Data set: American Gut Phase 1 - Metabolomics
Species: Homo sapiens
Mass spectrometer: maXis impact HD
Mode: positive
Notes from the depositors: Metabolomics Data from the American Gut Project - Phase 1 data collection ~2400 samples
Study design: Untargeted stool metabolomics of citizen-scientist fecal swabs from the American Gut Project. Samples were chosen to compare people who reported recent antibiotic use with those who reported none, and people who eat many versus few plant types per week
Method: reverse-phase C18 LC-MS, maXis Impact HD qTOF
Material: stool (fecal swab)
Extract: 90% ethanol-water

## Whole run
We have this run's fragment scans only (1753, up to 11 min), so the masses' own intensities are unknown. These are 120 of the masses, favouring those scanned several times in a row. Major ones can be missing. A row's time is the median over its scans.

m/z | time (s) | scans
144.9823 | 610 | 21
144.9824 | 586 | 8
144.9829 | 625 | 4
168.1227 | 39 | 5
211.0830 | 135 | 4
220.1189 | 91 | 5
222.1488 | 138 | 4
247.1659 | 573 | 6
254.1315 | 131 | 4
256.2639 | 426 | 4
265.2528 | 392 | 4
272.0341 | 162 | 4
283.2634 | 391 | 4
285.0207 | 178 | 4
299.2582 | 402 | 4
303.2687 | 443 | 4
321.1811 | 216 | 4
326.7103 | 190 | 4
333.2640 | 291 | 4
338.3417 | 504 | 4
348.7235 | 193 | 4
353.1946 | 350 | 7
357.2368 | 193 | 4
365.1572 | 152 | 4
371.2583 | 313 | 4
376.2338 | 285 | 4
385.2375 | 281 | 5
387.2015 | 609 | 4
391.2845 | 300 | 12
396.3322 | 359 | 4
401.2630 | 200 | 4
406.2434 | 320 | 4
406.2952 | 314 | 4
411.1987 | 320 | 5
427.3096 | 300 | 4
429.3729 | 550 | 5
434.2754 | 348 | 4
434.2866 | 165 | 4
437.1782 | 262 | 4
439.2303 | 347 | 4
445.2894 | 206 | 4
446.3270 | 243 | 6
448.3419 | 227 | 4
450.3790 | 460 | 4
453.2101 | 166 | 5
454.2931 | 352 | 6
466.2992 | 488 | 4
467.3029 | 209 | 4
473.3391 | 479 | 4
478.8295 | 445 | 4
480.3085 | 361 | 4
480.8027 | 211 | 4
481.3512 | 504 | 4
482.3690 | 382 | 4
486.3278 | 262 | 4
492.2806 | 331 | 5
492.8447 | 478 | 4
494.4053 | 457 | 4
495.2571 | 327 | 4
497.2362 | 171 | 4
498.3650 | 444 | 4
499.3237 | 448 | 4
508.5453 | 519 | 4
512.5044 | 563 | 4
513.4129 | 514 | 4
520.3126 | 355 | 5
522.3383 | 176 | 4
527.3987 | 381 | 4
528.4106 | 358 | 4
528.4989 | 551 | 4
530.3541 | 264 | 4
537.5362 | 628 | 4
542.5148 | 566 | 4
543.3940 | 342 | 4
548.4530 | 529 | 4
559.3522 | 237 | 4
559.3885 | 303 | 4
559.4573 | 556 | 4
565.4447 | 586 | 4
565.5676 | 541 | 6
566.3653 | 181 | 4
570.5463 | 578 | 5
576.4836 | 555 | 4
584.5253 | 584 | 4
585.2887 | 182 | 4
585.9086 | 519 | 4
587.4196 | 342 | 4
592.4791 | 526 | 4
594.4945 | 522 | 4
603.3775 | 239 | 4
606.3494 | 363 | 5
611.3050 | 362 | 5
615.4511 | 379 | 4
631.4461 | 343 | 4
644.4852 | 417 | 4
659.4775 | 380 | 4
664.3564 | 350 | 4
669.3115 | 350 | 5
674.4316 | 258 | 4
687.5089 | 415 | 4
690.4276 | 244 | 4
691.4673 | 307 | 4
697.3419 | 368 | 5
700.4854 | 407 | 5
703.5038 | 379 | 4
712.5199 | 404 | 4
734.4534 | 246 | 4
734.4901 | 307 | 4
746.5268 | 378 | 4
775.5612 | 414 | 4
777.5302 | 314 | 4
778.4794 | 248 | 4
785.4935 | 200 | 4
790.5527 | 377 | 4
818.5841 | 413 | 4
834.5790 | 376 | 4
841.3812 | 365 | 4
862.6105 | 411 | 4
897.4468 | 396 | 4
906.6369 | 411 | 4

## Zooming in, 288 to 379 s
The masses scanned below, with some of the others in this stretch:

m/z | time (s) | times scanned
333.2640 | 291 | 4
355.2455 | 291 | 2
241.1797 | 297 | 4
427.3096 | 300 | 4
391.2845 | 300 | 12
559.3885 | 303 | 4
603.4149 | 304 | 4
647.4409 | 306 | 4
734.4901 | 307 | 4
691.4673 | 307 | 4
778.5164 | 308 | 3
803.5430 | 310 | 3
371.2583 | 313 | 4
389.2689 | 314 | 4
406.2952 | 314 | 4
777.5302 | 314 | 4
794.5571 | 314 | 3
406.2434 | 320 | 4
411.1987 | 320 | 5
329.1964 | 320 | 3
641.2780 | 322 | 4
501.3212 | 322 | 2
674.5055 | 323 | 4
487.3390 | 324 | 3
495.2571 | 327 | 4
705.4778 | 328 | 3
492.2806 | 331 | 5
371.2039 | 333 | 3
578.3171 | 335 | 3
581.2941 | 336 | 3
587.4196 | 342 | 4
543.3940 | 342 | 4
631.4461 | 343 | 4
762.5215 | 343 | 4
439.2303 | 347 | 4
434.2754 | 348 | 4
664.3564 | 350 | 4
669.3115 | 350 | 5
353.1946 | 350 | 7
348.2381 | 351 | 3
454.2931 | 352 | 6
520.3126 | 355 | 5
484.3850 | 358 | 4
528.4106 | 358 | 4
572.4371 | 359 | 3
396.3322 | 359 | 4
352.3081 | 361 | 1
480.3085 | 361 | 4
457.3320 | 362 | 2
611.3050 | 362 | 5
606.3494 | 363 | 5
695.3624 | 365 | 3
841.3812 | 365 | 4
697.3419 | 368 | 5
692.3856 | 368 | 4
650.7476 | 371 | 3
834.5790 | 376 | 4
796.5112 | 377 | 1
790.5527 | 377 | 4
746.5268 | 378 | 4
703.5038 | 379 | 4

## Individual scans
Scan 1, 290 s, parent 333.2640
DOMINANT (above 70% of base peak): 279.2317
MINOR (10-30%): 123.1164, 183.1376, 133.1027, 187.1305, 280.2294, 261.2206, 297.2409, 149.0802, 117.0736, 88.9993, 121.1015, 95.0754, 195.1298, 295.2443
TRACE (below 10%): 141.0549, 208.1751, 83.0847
C18H37O5+; most likely C18H36O5 as [M+H]+. No structure assigned. Estimated probability 0.72.
Possible structures for C18H36O5 [M+H]+ (probability): Isophloionolic acid, O=C(O)CCCCCCCC(O)C(O)CCCCCCCCO: 15%; 9,10,13-trihydroxystearic acid, CCCCCC(O)CCC(O)C(O)CCCCCCCC(=O)O: 6%; 9,10,12-trihydroxyoctadecanoic acid, CCCCCCC(O)CC(O)C(O)CCCCCCCC(=O)O: 6%; 9,10,14-trihydroxyoctadecanoic acid, CCCCC(O)CCCC(O)C(O)CCCCCCCC(=O)O: 3%; other: 70%
Peaks: m/z 297.2409 C18H33O3+; m/z 279.2317 C18H31O2+; m/z 261.2206 C18H29O+; m/z 183.1376 C11H19O2+; m/z 149.0802 C6H13O4+; m/z 141.0549 C7H9O3+; m/z 123.1164 C9H15+; m/z 121.1015 C9H13+; m/z 83.0847 C6H11+

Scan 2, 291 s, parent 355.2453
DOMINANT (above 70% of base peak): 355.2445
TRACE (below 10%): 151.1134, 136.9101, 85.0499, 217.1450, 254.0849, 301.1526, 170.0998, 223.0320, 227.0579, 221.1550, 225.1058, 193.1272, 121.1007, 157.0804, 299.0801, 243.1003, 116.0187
Elutes with scan 1, and the two masses fit one molecule, C18H36O5, as [M+H]+ there and [M+Na]+ here. So this ion is probably C18H36NaO5+.

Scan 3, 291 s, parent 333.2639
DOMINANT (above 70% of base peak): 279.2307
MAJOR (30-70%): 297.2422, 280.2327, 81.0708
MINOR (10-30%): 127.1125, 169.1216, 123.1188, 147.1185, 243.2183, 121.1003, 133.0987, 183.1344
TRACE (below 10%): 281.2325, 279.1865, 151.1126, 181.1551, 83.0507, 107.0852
C18H37O5+; most likely C18H36O5 as [M+H]+. No structure assigned. Estimated probability 0.84.
Peaks: m/z 297.2422 C18H33O3+; m/z 279.2307 C18H31O2+; m/z 169.1216 C10H17O2+; m/z 121.1003 C9H13+; m/z 107.0852 C8H11+

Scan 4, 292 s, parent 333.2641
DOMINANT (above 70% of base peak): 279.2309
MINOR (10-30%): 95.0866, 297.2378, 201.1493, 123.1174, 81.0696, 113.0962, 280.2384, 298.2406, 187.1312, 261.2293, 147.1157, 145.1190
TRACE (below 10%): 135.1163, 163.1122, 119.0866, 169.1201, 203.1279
Best ion formula, uncertain: C18H37O5+. Estimated probability 0.57.
Peaks: m/z 279.2309 C18H31O2+; m/z 203.1279 C10H19O4+; m/z 201.1493 C11H21O3+; m/z 163.1122 C11H15O+; m/z 147.1157 C11H15+; m/z 135.1163 C10H15+; m/z 123.1174 C9H15+; m/z 113.0962 C7H13O+; m/z 81.0696 C6H9+

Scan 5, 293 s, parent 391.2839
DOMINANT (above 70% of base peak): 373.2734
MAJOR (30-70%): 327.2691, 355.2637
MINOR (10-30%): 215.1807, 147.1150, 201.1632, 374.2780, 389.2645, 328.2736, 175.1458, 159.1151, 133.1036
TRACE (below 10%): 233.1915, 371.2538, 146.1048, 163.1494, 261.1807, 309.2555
Composition C24H39O4+; not identified further. A better scan would help confirm this. Estimated probability 0.97.
Peaks: m/z 373.2734 C24H37O3+; m/z 355.2637 C24H35O2+; m/z 327.2691 C23H35O+; m/z 309.2555 C23H33+; m/z 201.1632 C15H21+

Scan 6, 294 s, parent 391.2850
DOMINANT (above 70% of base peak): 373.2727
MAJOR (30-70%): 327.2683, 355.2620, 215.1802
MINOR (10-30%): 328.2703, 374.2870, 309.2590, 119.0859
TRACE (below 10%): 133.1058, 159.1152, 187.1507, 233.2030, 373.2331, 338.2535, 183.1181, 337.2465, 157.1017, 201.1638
[M+H]+ of C24H38O4; a weak lead is 12-Ketolithocholic acid, CC(CCC(=O)O)C1CCC2C3CCC4CC(O)CCC4(C)C3CC(=O)C12C or something close to it. Estimated probability 0.51. Class: Steroids and steroid derivatives.
Possible structures for C24H38O4 [M+H]+ (probability): 12-Ketolithocholic acid, CC(CCC(=O)O)C1CCC2C3CCC4CC(O)CCC4(C)C3CC(=O)C12C: 23%; 3beta-Hydroxy-11-oxo-5beta-cholan-24-oic Acid, CC(CCC(=O)O)C1CCC2C3CCC4CC(O)CCC4(C)C3C(=O)CC12C: 8%; 3a,7k-chenodeoxy-cholic-acid, CC(CCC(=O)O)C1CCC2C3C(=O)CC4CC(O)CCC4(C)C3CCC12C: 5%; other: 64%
Peaks: m/z 373.2727 C24H37O3+; m/z 355.2620 C24H35O2+; m/z 327.2683 C23H35O+; m/z 215.1802 C16H23+; m/z 201.1638 C15H21+; m/z 157.1017 C12H13+; m/z 119.0859 C9H11+

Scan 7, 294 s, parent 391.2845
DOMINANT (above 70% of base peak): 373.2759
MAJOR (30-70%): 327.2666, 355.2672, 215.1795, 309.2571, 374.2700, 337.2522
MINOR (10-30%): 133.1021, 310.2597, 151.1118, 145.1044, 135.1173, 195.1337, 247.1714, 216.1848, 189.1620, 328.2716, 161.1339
Composition C24H39O4+; not identified further.

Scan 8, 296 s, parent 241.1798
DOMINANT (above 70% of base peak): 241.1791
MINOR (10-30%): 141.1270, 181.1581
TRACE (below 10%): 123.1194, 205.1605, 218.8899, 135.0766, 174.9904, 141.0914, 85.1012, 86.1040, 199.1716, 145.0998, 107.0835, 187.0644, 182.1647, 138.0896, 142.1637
Composition C14H25O3+; not identified further.

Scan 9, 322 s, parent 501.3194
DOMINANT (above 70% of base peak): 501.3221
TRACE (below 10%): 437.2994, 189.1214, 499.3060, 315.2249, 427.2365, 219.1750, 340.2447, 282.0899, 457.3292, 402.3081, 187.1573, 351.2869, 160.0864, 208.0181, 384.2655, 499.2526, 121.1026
Best ion formula, uncertain: C30H45O6+. A better scan would help confirm this.

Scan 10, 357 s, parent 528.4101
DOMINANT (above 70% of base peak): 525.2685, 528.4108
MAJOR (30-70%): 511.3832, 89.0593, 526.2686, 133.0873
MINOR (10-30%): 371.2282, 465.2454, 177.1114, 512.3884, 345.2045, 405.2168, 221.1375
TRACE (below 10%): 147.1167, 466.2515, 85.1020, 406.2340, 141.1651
C26H58NO9+; most likely C26H54O9 as [M+NH4]+. No structure assigned.

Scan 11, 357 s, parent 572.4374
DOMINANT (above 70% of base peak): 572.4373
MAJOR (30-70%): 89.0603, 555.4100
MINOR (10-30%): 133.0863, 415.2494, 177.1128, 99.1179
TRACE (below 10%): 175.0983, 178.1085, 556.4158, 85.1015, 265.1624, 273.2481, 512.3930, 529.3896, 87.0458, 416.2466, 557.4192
Best ion formula, uncertain: C28H62NO10+. Estimated probability 0.61.
Peaks: m/z 572.4373 C28H62NO10+ precursor; m/z 555.4100 C28H59O10+; m/z 416.2466 C17H38NO10+; m/z 265.1624 C12H25O6+; m/z 177.1128 C8H17O4+; m/z 175.0983 C11H13NO+•; m/z 89.0603 C4H9O2+; m/z 85.1015 C6H13+

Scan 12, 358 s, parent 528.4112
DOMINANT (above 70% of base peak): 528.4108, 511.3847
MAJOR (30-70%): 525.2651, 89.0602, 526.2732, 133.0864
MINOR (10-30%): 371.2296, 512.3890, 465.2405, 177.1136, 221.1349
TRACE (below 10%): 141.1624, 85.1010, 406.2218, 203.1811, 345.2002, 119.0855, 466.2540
C26H58NO9+; most likely C26H54O9 as [M+NH4]+. No structure assigned.

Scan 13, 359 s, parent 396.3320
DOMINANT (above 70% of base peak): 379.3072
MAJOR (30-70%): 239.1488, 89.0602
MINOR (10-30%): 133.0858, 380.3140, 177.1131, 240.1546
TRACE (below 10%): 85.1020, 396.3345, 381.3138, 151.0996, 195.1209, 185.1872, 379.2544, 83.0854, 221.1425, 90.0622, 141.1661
Composition C20H46NO6+; not identified further. A better scan would help confirm this.

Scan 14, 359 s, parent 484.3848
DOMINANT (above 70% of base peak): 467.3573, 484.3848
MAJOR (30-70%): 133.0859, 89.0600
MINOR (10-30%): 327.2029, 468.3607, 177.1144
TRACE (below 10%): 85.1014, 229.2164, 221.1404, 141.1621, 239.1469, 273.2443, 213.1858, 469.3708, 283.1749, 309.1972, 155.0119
[M+NH4]+ of C24H50O8; a weak lead is CCCCCCCCCCOCCOCCOCCOCCOCCOCCOCCO or something close to it. Estimated probability 0.57.
Peaks: m/z 484.3848 C24H54NO8+ precursor; m/z 467.3573 C24H51O8+; m/z 229.2164 C14H29O2+; m/z 177.1144 C11H15NO+•; m/z 89.0600 C4H9O2+; m/z 85.1014 C6H13+

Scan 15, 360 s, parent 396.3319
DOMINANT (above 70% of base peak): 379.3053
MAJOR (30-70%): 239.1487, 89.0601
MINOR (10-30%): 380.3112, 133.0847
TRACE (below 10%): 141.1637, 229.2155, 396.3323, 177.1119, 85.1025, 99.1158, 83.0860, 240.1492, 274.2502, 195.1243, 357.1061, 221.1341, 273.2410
[M+NH4]+ of C20H42O6; a weak lead is 2-[2-[2-[2-(2-decoxyethoxy)ethoxy]ethoxy]ethoxy]ethanol, CCCCCCCCCCOCCOCCOCCOCCOCCO or something close to it. Estimated probability 0.51.
Possible structures for C20H42O6 [M+NH4]+ (probability): 2-[2-[2-[2-(2-decoxyethoxy)ethoxy]ethoxy]ethoxy]ethanol, CCCCCCCCCCOCCOCCOCCOCCOCCO: 35%; CC(C)CCCCCCCOCCOCCOCCOCCOCCO: 11%; CCCCCCC(C)CCOCCOCCOCCOCCOCCO: 5%; CCCCC(C)CCCCOCCOCCOCCOCCOCCO: 5%; CCCCCCCC(C)COCCOCCOCCOCCOCCO: 5%; other: 39%
Peaks: m/z 396.3323 C20H46NO6+ precursor; m/z 379.3053 C20H43O6+; m/z 239.1487 C10H23O6+; m/z 177.1119 C8H17O4+; m/z 141.1637 C10H21+; m/z 99.1158 C7H15+; m/z 89.0601 C4H9O2+

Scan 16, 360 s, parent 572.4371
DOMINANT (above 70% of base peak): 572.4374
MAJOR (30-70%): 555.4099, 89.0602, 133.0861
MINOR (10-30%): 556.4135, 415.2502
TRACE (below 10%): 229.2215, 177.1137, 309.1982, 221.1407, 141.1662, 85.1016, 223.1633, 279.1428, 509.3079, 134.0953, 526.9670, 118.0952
Best ion formula, uncertain: C28H62NO10+. Estimated probability 0.60.
Possible structures for C28H58O10 [M+NH4]+ (probability): CCCCCCCCCCOCCOCCOCCOCCOCCOCCOCCOCCOCCO: 19%; other: 81%
Peaks: m/z 572.4374 C28H62NO10+ precursor; m/z 555.4099 C28H59O10+; m/z 279.1428 C12H23O7+; m/z 221.1407 C13H19NO2+•; m/z 177.1137 C11H15NO+•; m/z 89.0602 C4H9O2+; m/z 85.1016 C6H13+

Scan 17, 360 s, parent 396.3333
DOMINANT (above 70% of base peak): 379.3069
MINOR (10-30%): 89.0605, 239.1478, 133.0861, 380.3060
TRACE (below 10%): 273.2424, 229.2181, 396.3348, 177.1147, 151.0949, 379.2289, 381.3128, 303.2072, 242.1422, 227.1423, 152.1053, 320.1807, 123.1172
[M+NH4]+ of C20H42O6; a weak lead is 2-[2-[2-[2-(2-decoxyethoxy)ethoxy]ethoxy]ethoxy]ethanol, CCCCCCCCCCOCCOCCOCCOCCOCCO or something close to it. Estimated probability 0.50.
Possible structures for C20H42O6 [M+NH4]+ (probability): 2-[2-[2-[2-(2-decoxyethoxy)ethoxy]ethoxy]ethoxy]ethanol, CCCCCCCCCCOCCOCCOCCOCCOCCO: 35%; CC(C)CCCCCCCOCCOCCOCCOCCOCCO: 11%; CCCCCCC(C)CCOCCOCCOCCOCCOCCO: 5%; CCCCC(C)CCCCOCCOCCOCCOCCOCCO: 5%; CCCCCCCC(C)COCCOCCOCCOCCOCCO: 5%; other: 39%
Peaks: m/z 396.3348 C20H46NO6+ precursor; m/z 379.3069 C20H43O6+; m/z 239.1478 C10H23O6+; m/z 89.0605 C4H9O2+

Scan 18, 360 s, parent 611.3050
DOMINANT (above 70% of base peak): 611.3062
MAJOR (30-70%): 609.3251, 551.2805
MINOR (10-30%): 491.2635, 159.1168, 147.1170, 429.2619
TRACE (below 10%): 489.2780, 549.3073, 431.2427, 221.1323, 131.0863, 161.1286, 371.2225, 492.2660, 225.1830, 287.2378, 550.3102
Best ion formula, uncertain: C29H48NaO12+. A better scan would help confirm this. Estimated probability 0.80.
Peaks: m/z 611.3062 C29H48NaO12+ precursor; m/z 551.2805 C27H44NaO10+; m/z 550.3102 C28H47NaO9+•; m/z 287.2378 C20H31O+; m/z 225.1830 C12H26NaO2+; m/z 221.1323 C17H17+; m/z 159.1168 C12H15+; m/z 147.1170 C11H15+

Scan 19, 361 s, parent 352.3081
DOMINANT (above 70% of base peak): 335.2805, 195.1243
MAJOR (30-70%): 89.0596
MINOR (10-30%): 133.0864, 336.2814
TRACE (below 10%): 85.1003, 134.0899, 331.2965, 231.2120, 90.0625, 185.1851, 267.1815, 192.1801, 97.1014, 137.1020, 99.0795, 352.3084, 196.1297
C18H42NO5+; most likely C18H38O5 as [M+NH4]+. No structure assigned. A better scan would help confirm this. Estimated probability 0.81.
Possible structures for C18H38O5 [M+NH4]+ (probability): 2-[2-[2-(2-decoxyethoxy)ethoxy]ethoxy]ethanol, CCCCCCCCCCOCCOCCOCCOCCO: 40%; 2-[2-[2-[2-(2-methylnonoxy)ethoxy]ethoxy]ethoxy]ethanol, CCCCCCCC(C)COCCOCCOCCOCCO: 5%; 2-[2-[2-[2-(8-methylnonoxy)ethoxy]ethoxy]ethoxy]ethanol, CC(C)CCCCCCCOCCOCCOCCOCCO: 5%; 2-[2-[2-[2-(2-propylheptoxy)ethoxy]ethoxy]ethoxy]ethanol, CCCCCC(CCC)COCCOCCOCCOCCO: 3%; other: 47%
Peaks: m/z 352.3084 C18H42NO5+ precursor; m/z 335.2805 C18H39O5+; m/z 97.1014 C7H13+; m/z 85.1003 C6H13+

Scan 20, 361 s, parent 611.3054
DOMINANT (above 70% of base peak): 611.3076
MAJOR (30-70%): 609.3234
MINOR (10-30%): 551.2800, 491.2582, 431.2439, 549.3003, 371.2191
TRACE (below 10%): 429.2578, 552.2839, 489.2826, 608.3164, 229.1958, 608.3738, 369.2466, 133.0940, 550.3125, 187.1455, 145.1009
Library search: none. No confident formula. Neutral losses: C6H12O6 to 431.2439. Small ions: 145.1009 C11H13+.

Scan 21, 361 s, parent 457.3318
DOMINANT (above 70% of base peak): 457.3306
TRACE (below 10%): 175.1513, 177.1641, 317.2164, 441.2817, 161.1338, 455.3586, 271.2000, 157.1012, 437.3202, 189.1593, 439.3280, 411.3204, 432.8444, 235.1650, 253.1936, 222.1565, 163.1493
Best ion formula, uncertain: C29H45O4+.

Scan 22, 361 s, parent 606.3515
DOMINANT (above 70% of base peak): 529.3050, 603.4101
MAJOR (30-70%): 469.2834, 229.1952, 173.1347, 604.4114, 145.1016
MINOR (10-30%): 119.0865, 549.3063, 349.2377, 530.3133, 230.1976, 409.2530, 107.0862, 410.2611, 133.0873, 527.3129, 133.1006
Best ion formula, uncertain: C29H52NO12+. A better scan would help confirm this. Estimated probability 0.80.
Peaks: m/z 530.3133 C23H48NO12+; m/z 469.2834 C28H39NO5+•; m/z 349.2377 C21H33O4+; m/z 229.1952 C17H25+; m/z 145.1016 C11H13+; m/z 107.0862 C8H11+

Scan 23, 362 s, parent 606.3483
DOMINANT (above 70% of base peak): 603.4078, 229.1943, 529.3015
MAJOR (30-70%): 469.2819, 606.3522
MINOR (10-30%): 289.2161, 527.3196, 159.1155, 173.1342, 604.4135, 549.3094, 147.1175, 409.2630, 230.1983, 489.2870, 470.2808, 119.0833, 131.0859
Best ion formula, uncertain: C29H52NO12+. A better scan would help confirm this. Estimated probability 0.81.
Peaks: m/z 606.3522 C29H52NO12+ precursor; m/z 529.3015 C27H45O10+; m/z 527.3196 C28H47O9+; m/z 489.2870 C21H45O12+; m/z 469.2819 C28H39NO5+•; m/z 289.2161 C19H29O2+; m/z 229.1943 C17H25+; m/z 147.1175 C11H15+; m/z 131.0859 C10H11+

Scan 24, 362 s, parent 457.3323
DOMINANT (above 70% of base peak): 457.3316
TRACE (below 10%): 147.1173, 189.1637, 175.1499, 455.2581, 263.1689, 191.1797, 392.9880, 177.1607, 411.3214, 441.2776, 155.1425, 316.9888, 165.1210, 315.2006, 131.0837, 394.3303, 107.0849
Best ion formula, uncertain: C29H45O4+.

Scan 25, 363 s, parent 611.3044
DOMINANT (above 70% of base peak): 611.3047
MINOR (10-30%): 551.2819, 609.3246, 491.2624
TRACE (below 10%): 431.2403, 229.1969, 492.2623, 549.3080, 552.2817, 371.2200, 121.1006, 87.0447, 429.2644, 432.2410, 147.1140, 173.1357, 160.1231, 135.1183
Best ion formula, uncertain: C29H48NaO12+. A better scan would help confirm this. Estimated probability 0.80.
Peaks: m/z 611.3047 C29H48NaO12+ precursor; m/z 551.2819 C27H44NaO10+; m/z 431.2403 C23H36NaO6+; m/z 429.2644 C26H37O5+; m/z 371.2200 C21H32NaO4+; m/z 121.1006 C9H13+; m/z 87.0447 C4H7O2+

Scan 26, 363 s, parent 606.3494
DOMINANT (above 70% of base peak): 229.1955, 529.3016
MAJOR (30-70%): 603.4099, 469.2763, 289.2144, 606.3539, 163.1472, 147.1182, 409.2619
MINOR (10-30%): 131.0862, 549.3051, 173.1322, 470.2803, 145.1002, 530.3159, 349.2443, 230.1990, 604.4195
Best ion formula, uncertain: C29H52NO12+. A better scan would help confirm this. Estimated probability 0.81.
Peaks: m/z 606.3539 C29H52NO12+ precursor; m/z 530.3159 C23H48NO12+; m/z 529.3016 C27H45O10+; m/z 469.2763 C25H41O8+; m/z 409.2619 C26H35NO3+•; m/z 289.2144 C19H29O2+; m/z 229.1955 C17H25+; m/z 173.1322 C13H17+; m/z 163.1472 C12H19+; m/z 145.1002 C11H13+; m/z 131.0862 C10H11+

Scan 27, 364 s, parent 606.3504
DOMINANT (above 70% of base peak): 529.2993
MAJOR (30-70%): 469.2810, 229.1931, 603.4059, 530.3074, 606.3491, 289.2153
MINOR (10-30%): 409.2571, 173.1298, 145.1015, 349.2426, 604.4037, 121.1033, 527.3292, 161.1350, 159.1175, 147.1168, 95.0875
Best ion formula, uncertain: C29H52NO12+. A better scan would help confirm this. Estimated probability 0.81.
Peaks: m/z 606.3491 C29H52NO12+ precursor; m/z 530.3074 C27H46O10+•; m/z 529.2993 C27H45O10+; m/z 409.2571 C23H37O6+; m/z 289.2153 C19H29O2+; m/z 159.1175 C12H15+; m/z 147.1168 C11H15+; m/z 145.1015 C11H13+

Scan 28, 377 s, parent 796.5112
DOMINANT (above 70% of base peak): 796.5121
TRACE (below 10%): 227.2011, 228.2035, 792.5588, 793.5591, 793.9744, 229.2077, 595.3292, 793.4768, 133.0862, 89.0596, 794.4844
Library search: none. No confident formula. Small ions: 89.0596 C4H9O2+. Often a marker: 89.0596 (polyethylene glycol unit); isomers are possible.

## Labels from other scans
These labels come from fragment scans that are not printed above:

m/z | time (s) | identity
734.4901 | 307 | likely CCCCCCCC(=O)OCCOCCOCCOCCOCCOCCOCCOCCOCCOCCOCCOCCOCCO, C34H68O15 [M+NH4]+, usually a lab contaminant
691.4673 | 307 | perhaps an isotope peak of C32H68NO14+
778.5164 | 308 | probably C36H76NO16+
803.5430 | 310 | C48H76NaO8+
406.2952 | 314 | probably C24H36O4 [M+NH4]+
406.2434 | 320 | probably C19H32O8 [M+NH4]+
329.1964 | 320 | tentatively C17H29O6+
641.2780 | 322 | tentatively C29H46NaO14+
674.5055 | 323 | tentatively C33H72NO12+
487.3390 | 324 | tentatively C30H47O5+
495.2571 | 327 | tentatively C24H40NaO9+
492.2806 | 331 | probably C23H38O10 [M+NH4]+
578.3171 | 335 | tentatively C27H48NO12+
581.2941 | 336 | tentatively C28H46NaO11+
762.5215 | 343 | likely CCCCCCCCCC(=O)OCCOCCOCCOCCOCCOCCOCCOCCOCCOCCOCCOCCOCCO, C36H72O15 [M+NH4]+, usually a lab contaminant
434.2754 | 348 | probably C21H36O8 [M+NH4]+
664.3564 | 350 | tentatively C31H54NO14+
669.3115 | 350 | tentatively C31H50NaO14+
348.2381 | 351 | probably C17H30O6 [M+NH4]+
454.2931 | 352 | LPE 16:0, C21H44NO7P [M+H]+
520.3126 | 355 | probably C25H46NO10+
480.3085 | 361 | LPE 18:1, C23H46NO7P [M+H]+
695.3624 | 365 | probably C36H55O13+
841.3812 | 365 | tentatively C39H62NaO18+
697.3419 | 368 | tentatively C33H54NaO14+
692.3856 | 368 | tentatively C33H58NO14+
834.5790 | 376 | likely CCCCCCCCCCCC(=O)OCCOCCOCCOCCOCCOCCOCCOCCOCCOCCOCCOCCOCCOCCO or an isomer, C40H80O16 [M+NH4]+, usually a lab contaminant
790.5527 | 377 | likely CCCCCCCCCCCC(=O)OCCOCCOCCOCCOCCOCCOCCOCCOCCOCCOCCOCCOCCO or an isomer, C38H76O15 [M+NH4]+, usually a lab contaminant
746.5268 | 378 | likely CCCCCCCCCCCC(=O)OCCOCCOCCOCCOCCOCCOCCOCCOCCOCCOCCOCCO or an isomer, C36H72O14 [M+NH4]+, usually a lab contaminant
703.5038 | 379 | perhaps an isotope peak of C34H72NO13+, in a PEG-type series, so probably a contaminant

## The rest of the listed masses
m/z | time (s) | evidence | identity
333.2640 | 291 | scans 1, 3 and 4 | probably C18H36O5 [M+H]+
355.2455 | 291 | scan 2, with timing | probably [M+Na]+ of the molecule that gives 333.2640 (C18H36O5)
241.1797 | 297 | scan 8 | probably C14H25O3+
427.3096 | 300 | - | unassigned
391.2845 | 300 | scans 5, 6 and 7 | tentatively 12-Ketolithocholic acid or an isomer, C24H38O4 [M+H]+
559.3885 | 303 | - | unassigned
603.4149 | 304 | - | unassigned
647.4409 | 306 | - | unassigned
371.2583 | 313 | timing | probably [M+H-H2O]+ of the molecule that gives 406.2952 (C24H36O4)
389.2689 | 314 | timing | probably [M+H]+ of the molecule that gives 406.2952 (C24H36O4)
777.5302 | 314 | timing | probably [2M+H]+ of the molecule that gives 406.2952 (C24H36O4)
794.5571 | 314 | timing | probably [2M+NH4]+ of the molecule that gives 406.2952 (C24H36O4)
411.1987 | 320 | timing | probably [M+Na]+ of the molecule that gives 406.2434 (C19H32O8)
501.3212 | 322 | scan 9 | tentatively C30H45O6+
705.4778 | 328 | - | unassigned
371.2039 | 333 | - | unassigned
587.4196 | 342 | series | likely an ethoxylated polymer, in a series 44.026 Da apart in neutral mass
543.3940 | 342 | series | likely an ethoxylated polymer, in a series 44.026 Da apart in neutral mass
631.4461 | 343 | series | likely an ethoxylated polymer, in a series 44.026 Da apart in neutral mass
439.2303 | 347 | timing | probably [M+Na]+ of the molecule that gives 434.2754 (C21H36O8)
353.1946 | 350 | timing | probably [M+Na]+ of the molecule that gives 348.2381 (C17H30O6)
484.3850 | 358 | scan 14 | tentatively CCCCCCCCCCOCCOCCOCCOCCOCCOCCOCCO or an isomer, C24H50O8 [M+NH4]+, usually a lab contaminant
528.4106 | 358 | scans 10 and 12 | probably C26H54O9 [M+NH4]+, in a PEG-type series, so probably a contaminant
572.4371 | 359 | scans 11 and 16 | tentatively C28H62NO10+, in a PEG-type series, so probably a contaminant
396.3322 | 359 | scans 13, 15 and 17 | tentatively 2-[2-[2-[2-(2-decoxyethoxy)ethoxy]ethoxy]ethoxy]ethanol or an isomer, C20H42O6 [M+NH4]+, usually a lab contaminant
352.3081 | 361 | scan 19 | probably C18H38O5 [M+NH4]+
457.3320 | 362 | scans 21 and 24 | tentatively C29H45O4+
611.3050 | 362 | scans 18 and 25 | tentatively C29H48NaO12+
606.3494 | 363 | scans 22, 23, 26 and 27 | tentatively C29H52NO12+
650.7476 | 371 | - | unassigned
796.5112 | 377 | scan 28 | unassigned

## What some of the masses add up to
- At 291 s, 2 masses probably come from one molecule, C18H36O5: 333.2640 [M+H]+ and 355.2455 [M+Na]+.
- At 314 s, 5 masses probably come from one molecule, C24H36O4: 406.2952 [M+NH4]+, 389.2689 [M+H]+, 371.2583 [M+H-H2O]+, 777.5302 [2M+H]+ and 794.5571 [2M+NH4]+.
- At 320 s, 2 masses probably come from one molecule, C19H32O8: 406.2434 [M+NH4]+ and 411.1987 [M+Na]+.
- At 348 s, 2 masses probably come from one molecule, C21H36O8: 434.2754 [M+NH4]+ and 439.2303 [M+Na]+.
- At 351 s, 2 masses probably come from one molecule, C17H30O6: 348.2381 [M+NH4]+ and 353.1946 [M+Na]+.